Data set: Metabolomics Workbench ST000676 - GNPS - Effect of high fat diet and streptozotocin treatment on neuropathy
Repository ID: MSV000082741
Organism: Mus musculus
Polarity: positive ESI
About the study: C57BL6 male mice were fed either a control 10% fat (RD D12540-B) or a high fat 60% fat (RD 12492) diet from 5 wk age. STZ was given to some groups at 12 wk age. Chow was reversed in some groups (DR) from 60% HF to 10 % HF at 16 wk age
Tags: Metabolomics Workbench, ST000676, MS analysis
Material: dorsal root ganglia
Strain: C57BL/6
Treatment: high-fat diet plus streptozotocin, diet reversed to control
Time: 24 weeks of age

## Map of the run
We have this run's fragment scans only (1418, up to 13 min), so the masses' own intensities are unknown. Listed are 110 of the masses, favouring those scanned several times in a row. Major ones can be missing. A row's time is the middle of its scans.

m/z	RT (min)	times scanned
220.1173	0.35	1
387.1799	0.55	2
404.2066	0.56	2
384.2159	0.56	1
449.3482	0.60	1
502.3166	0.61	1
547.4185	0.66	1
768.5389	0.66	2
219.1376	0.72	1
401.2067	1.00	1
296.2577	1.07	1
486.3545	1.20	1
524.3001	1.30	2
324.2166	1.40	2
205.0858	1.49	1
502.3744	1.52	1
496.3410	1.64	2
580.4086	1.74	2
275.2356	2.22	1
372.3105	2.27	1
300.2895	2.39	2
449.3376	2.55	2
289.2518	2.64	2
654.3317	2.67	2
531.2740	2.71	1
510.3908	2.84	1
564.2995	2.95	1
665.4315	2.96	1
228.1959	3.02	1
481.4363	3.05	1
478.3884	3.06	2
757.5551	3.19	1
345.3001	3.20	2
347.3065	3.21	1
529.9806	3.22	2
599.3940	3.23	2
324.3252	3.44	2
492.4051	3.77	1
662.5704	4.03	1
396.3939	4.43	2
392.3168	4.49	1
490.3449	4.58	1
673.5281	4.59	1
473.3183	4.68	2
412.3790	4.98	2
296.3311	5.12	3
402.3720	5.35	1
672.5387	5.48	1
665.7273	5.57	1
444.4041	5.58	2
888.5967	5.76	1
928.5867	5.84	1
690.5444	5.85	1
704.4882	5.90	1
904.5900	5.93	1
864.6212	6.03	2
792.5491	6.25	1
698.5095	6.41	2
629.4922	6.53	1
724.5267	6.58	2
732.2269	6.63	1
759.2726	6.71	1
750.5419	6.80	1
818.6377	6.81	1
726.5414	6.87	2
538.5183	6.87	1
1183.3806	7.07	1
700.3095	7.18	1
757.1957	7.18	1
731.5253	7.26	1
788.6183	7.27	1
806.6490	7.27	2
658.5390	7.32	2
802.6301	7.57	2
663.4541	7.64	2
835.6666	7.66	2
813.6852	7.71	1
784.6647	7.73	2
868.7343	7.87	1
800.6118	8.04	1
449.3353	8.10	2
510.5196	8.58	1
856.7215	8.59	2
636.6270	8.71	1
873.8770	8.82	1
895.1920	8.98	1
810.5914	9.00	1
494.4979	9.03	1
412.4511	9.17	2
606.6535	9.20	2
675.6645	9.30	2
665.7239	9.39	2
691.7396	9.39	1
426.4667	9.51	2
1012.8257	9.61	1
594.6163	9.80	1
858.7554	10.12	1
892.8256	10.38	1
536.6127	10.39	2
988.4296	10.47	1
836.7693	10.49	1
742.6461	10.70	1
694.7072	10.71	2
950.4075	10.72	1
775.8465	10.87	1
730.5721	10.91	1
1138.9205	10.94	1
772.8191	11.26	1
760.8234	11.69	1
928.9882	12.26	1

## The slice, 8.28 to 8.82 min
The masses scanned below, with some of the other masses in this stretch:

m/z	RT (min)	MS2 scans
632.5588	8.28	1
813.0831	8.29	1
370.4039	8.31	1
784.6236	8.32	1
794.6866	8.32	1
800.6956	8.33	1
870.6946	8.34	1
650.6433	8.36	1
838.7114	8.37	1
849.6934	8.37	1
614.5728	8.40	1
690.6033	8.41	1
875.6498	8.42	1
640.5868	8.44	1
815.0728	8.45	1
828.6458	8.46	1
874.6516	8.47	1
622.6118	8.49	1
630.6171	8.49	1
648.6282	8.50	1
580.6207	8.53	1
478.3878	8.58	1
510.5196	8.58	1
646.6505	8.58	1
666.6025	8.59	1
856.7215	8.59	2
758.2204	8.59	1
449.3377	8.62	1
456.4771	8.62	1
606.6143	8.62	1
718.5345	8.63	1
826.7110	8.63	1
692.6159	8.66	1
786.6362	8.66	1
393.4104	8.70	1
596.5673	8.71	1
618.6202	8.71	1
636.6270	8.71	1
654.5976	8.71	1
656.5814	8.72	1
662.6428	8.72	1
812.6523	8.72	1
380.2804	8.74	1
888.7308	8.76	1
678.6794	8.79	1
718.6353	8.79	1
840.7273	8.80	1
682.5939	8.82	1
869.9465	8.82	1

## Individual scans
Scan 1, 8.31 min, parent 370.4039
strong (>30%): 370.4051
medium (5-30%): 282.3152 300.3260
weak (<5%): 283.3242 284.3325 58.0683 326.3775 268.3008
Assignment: The ion is C24H52NO+. Likely class: Organonitrogen compounds.
Fragment ions:
- 370.4051 C24H52NO+ (precursor)
- 300.3260 C19H42NO+ loss of C5H10
- 284.3325 C19H42N+ loss of C5H10O
- 282.3152 C19H40N+ loss of C5H12O

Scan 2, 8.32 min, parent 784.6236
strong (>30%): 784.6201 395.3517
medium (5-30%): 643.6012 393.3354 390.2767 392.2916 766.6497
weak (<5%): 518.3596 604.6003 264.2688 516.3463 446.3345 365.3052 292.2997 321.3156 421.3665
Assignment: C45H87NO7P+; most likely C45H86NO7P as [M+H]+. No structure assigned.
Fragment ions:
- 784.6201 C45H87NO7P+ (precursor)
- 643.6012 C43H79O3+
- 604.6003 C40H78NO2+
- 518.3596 C27H53NO6P+
- 395.3517 C25H47O3+
- 393.3354 C25H45O3+
- 392.2916 C20H43NO4P+
- 390.2767 C20H41NO4P+

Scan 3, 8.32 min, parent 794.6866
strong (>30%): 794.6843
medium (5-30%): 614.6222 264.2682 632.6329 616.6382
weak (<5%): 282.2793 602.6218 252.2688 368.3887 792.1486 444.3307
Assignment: C48H92NO7+; most likely C48H93NO8 as [M+H-H2O]+. No structure assigned. Likely class: Sphingolipids.
Fragment ions:
- 794.6843 C48H92NO7+ (precursor)
- 632.6329 C42H82NO2+
- 616.6382 C42H82NO+
- 614.6222 C42H80NO+
- 602.6218 C41H80NO+
- 444.3307 C24H46NO6+
- 368.3887 C24H50NO+
- 282.2793 C18H36NO+
- 264.2682 C18H34N+
- 252.2688 C17H34N+

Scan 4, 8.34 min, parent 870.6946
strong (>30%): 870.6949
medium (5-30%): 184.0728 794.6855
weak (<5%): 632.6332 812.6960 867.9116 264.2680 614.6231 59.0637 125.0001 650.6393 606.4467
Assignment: Lipid: PC 42:2 (C50H96NO8P, [M+H]+).
Fragment ions:
- 870.6949 C50H97NO8P+ (precursor)
- 632.6332 C42H82NO2+
- 614.6231 C42H80NO+
- 606.4467 C32H65NO7P+
- 264.2680 C18H34N+
- 184.0728 C5H15NO4P+
- 125.0001 C2H6O4P+

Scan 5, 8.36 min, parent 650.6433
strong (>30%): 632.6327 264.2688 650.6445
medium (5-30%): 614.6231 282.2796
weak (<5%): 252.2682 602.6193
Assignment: Level 3: Cer 18:1;O2/24:0 | C42H83NO3 | [M+H]+.
Fragment ions:
- 650.6445 C42H84NO3+ (precursor)
- 632.6327 C42H82NO2+ loss of H2O
- 614.6231 C42H80NO+ loss of 2 H2O
- 282.2796 C18H36NO+
- 264.2688 C18H34N+
- 252.2682 C17H34N+

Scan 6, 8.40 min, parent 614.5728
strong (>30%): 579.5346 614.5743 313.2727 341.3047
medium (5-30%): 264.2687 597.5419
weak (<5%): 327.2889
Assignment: DG 16:0_18:0, C37H72O5, [M+NH4]+; diacylglycerol by its class-specific fragments.
Fragment ions:
- 614.5743 C37H76NO5+ (precursor)
- 579.5346 C37H71O4+ loss of H2O + NH3
- 341.3047 C21H41O3+
- 327.2889 C20H39O3+
- 313.2727 C19H37O3+
- 264.2687 C18H34N+

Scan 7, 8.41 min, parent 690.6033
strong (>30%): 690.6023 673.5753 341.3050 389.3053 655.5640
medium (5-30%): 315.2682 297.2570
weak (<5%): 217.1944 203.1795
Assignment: Fragments are those of a diacylglycerol. Mass fits DG 18:0_22:4, C43H76O5, as [M+NH4]+.
Fragment ions:
- 690.6023 C43H80NO5+ (precursor)
- 673.5753 C43H77O5+ loss of NH3
- 655.5640 C43H75O4+ loss of H2O + NH3
- 389.3053 C25H41O3+
- 341.3050 C21H41O3+
- 315.2682 C22H35O+
- 297.2570 C22H33+

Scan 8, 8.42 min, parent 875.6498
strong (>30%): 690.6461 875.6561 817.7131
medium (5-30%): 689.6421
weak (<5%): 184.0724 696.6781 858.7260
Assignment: Ion formula probably C48H93NO10P+. The selected precursor is its M+1 isotope peak.

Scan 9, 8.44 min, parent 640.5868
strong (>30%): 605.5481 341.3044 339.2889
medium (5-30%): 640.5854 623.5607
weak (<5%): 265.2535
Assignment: The fragments point to diacylglycerol: DG 18:0_18:1, C39H74O5, [M+NH4]+.
Fragment ions:
- 640.5854 C39H78NO5+ (precursor)
- 623.5607 C39H75O5+ loss of NH3
- 605.5481 C39H73O4+ loss of H2O + NH3
- 341.3044 C21H41O3+
- 339.2889 C21H39O3+

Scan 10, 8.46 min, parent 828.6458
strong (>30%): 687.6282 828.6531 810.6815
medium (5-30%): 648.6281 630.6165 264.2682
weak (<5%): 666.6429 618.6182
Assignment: phosphatidylethanolamine; PE 42:2; C47H90NO8P; [M+H]+.
Fragment ions:
- 828.6531 C47H91NO8P+ (precursor)
- 687.6282 C45H83O4+
- 648.6281 C42H82NO3+
- 630.6165 C42H80NO2+
- 264.2682 C18H34N+

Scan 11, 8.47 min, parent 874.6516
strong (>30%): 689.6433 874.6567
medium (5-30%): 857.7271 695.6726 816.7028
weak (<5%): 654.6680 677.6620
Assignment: Level 3: PS 42:1 | C48H92NO10P | [M+H]+.
Fragment ions:
- 874.6567 C48H93NO10P+ (precursor)
- 689.6433 C45H85O4+

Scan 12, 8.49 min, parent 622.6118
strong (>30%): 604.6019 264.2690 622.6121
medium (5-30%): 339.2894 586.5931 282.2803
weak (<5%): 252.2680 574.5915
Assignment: Fragments are those of a ceramide. Mass fits Cer 18:1;O2/22:0, C40H79NO3, as [M+H]+. Double-bond positions are not determined.
Fragment ions:
- 622.6121 C40H80NO3+ (precursor)
- 604.6019 C40H78NO2+ loss of H2O
- 586.5931 C40H76NO+ loss of 2 H2O
- 339.2894 C21H39O3+
- 282.2803 C18H36NO+
- 264.2690 C18H34N+

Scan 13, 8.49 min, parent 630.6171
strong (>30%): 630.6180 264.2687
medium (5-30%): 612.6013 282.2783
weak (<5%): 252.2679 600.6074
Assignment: The ion is C42H80NO2+.
Fragment ions:
- 630.6180 C42H80NO2+ (precursor)
- 600.6074 C41H78NO+ loss of CH2O
- 282.2783 C18H36NO+
- 264.2687 C18H34N+
- 252.2679 C17H34N+

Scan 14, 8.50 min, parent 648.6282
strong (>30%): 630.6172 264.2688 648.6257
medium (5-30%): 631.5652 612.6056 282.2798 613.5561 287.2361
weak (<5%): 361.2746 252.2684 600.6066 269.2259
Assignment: ceramide; Cer 18:1;O2/24:1; C42H81NO3; [M+H]+.
Fragment ions:
- 648.6257 C42H82NO3+ (precursor)
- 630.6172 C42H80NO2+ loss of H2O
- 612.6056 C42H78NO+ loss of 2 H2O
- 287.2361 C20H31O+
- 282.2798 C18H36NO+
- 264.2688 C18H34N+
- 252.2684 C17H34N+

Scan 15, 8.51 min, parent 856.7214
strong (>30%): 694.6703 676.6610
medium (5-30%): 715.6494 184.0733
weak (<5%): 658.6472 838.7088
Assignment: Lipid HexCer 44:0;O4 (C50H99NO10, [M+H-H2O]+); chains and positions are not fixed.
Fragment ions:
- 715.6494 C43H87O7+
- 694.6703 C44H88NO4+
- 676.6610 C44H86NO3+

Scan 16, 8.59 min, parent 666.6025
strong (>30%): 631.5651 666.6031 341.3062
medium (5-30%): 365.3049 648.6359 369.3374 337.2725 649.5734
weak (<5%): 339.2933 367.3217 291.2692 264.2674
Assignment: Fragments are those of a diacylglycerol. Mass fits DG 38:2, C41H76O5, as [M+NH4]+. Only the total of carbons and double bonds is known.
Fragment ions:
- 666.6031 C41H80NO5+ (precursor)
- 649.5734 C41H77O5+ loss of NH3
- 631.5651 C41H75O4+ loss of H2O + NH3
- 369.3374 C23H45O3+
- 365.3049 C23H41O3+
- 341.3062 C21H41O3+
- 337.2725 C21H37O3+

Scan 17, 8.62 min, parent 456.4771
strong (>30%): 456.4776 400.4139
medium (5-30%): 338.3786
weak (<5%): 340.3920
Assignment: The ion is C29H62NO2+.
Fragment ions:
- 456.4776 C29H62NO2+ (precursor)
- 400.4139 C25H54NO2+ loss of C4H8
- 338.3786 C23H48N+

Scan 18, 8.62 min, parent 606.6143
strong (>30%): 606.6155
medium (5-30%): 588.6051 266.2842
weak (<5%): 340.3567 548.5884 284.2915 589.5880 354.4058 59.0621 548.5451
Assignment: The ion is C40H80NO2+. Likely class: Sphingolipids.
Possible structures for C40H79NO2 [M+H]+ (probability):
- N-[(E,2S,3R)-3-hydroxyoctadec-4-en-2-yl]docosanamide, CCCCCCCCCCCCCC=CC(O)C(C)NC(=O)CCCCCCCCCCCCCCCCCCCCC 0.43
- CCCCCCCCCCCCCC=CC(O)CCNC(=O)CCCCCCCCCCCCCCCCCCCCC (in silico) 0.03
- CCCCCCCCCCCCCC=CCC(CO)NC(=O)CCCCCCCCCCCCCCCCCCCCC (in silico) 0.03
- other 0.51
Fragment ions:
- 606.6155 C40H80NO2+ (precursor)
- 588.6051 C40H78NO+ loss of H2O
- 340.3567 C22H46NO+
- 266.2842 C18H36N+

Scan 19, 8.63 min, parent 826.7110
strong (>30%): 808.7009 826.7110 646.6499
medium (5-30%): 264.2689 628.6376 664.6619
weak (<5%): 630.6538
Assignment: C49H96NO8+; most likely C49H95NO8 as [M+H]+. No structure assigned. Likely class: Sphingolipids.
Fragment ions:
- 826.7110 C49H96NO8+ (precursor)
- 808.7009 C49H94NO7+ loss of H2O
- 664.6619 C43H86NO3+
- 646.6499 C43H84NO2+
- 628.6376 C43H82NO+
- 264.2689 C18H34N+

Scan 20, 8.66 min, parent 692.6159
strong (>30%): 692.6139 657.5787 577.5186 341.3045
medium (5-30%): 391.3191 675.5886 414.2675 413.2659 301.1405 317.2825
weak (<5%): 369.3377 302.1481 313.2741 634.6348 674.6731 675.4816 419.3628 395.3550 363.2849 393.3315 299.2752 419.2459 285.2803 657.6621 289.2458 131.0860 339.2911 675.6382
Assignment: Fragments are those of a diacylglycerol. Mass fits DG 18:0_22:3, C43H78O5, as [M+NH4]+. Chain lengths come from the fragments; sn-positions and double-bond positions are open.
Fragment ions:
- 692.6139 C43H82NO5+ (precursor)
- 657.5787 C43H77O4+ loss of H2O + NH3
- 577.5186 C37H69O4+
- 395.3550 C25H47O3+
- 391.3191 C25H43O3+
- 369.3377 C23H45O3+
- 341.3045 C21H41O3+
- 317.2825 C22H37O+
- 313.2741 C19H37O3+

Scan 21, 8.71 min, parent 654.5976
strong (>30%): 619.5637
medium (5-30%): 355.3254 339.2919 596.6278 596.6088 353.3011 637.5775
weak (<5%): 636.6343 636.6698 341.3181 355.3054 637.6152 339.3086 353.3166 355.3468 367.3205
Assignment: C40H80NO5+; most likely C40H76O5 as [M+NH4]+. No structure assigned.
Fragment ions:
- 637.5775 C40H77O5+ loss of NH3
- 619.5637 C40H75O4+ loss of H2O + NH3
- 355.3254 C25H41N+•

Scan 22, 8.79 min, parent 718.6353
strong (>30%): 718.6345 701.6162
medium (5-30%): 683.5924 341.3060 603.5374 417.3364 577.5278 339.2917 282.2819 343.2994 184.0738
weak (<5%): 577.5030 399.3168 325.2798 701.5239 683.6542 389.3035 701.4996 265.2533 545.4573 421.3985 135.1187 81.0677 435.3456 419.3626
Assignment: Lipid: DG 42:4 (C45H80O5, [M+NH4]+).
Fragment ions:
- 718.6345 C45H84NO5+ (precursor)
- 603.5374 C39H71O4+
- 417.3364 C27H45O3+
- 343.2994 C24H39O+
- 341.3060 C21H41O3+
- 339.2917 C21H39O3+

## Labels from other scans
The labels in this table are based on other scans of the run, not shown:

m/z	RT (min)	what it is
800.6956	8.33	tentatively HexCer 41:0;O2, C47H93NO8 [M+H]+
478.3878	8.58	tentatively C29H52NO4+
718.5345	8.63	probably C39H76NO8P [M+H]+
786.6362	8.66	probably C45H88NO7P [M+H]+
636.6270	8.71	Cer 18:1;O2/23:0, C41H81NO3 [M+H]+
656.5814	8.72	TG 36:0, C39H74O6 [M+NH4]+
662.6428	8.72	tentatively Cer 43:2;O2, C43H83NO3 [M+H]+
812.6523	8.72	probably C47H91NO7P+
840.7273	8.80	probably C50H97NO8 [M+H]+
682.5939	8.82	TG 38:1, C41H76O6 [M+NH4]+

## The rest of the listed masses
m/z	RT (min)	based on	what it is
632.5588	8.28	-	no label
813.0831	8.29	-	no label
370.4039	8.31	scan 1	C24H52NO+
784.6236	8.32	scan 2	probably C45H86NO7P [M+H]+
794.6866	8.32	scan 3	probably C48H93NO8 [M+H-H2O]+
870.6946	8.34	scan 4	PC 42:2, C50H96NO8P [M+H]+
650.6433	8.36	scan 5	Cer 18:1;O2/24:0, C42H83NO3 [M+H]+
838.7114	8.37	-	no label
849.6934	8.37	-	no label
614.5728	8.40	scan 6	DG 16:0_18:0, C37H72O5 [M+NH4]+
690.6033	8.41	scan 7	DG 18:0_22:4, C43H76O5 [M+NH4]+
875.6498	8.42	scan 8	perhaps an isotope peak of C48H93NO10P+
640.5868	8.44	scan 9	DG 18:0_18:1, C39H74O5 [M+NH4]+
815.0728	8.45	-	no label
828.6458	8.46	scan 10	PE 42:2, C47H90NO8P [M+H]+
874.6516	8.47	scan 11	PS 42:1, C48H92NO10P [M+H]+
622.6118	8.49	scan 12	Cer 18:1;O2/22:0, C40H79NO3 [M+H]+
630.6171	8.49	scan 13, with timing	probably [M+H-H2O]+ of the molecule that gives 648.6282 (Cer 18:1;O2/24:1)
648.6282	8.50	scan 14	Cer 18:1;O2/24:1, C42H81NO3 [M+H]+
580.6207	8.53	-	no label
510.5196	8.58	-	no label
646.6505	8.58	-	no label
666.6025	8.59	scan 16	DG 38:2, C41H76O5 [M+NH4]+
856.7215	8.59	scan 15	HexCer 44:0;O4, C50H99NO10 [M+H-H2O]+
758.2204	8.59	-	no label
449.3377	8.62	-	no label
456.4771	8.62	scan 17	C29H62NO2+
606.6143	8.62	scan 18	C40H80NO2+
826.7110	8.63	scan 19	probably C49H95NO8 [M+H]+
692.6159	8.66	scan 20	DG 18:0_22:3, C43H78O5 [M+NH4]+
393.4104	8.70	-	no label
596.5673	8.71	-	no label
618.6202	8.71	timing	probably [M+H-H2O]+ of the molecule that gives 636.6270 (Cer 18:1;O2/23:0)
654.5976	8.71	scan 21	probably C40H76O5 [M+NH4]+
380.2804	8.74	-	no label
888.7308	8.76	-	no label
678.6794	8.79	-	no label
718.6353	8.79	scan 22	DG 42:4, C45H80O5 [M+NH4]+
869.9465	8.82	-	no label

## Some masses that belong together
- At 8.50 min, 2 masses probably come from one molecule, Cer 18:1;O2/24:1 (C42H81NO3): 648.6282 [M+H]+ and 630.6171 [M+H-H2O]+.
- At 8.71 min, 2 masses probably come from one molecule, Cer 18:1;O2/23:0 (C41H81NO3): 636.6270 [M+H]+ and 618.6202 [M+H-H2O]+.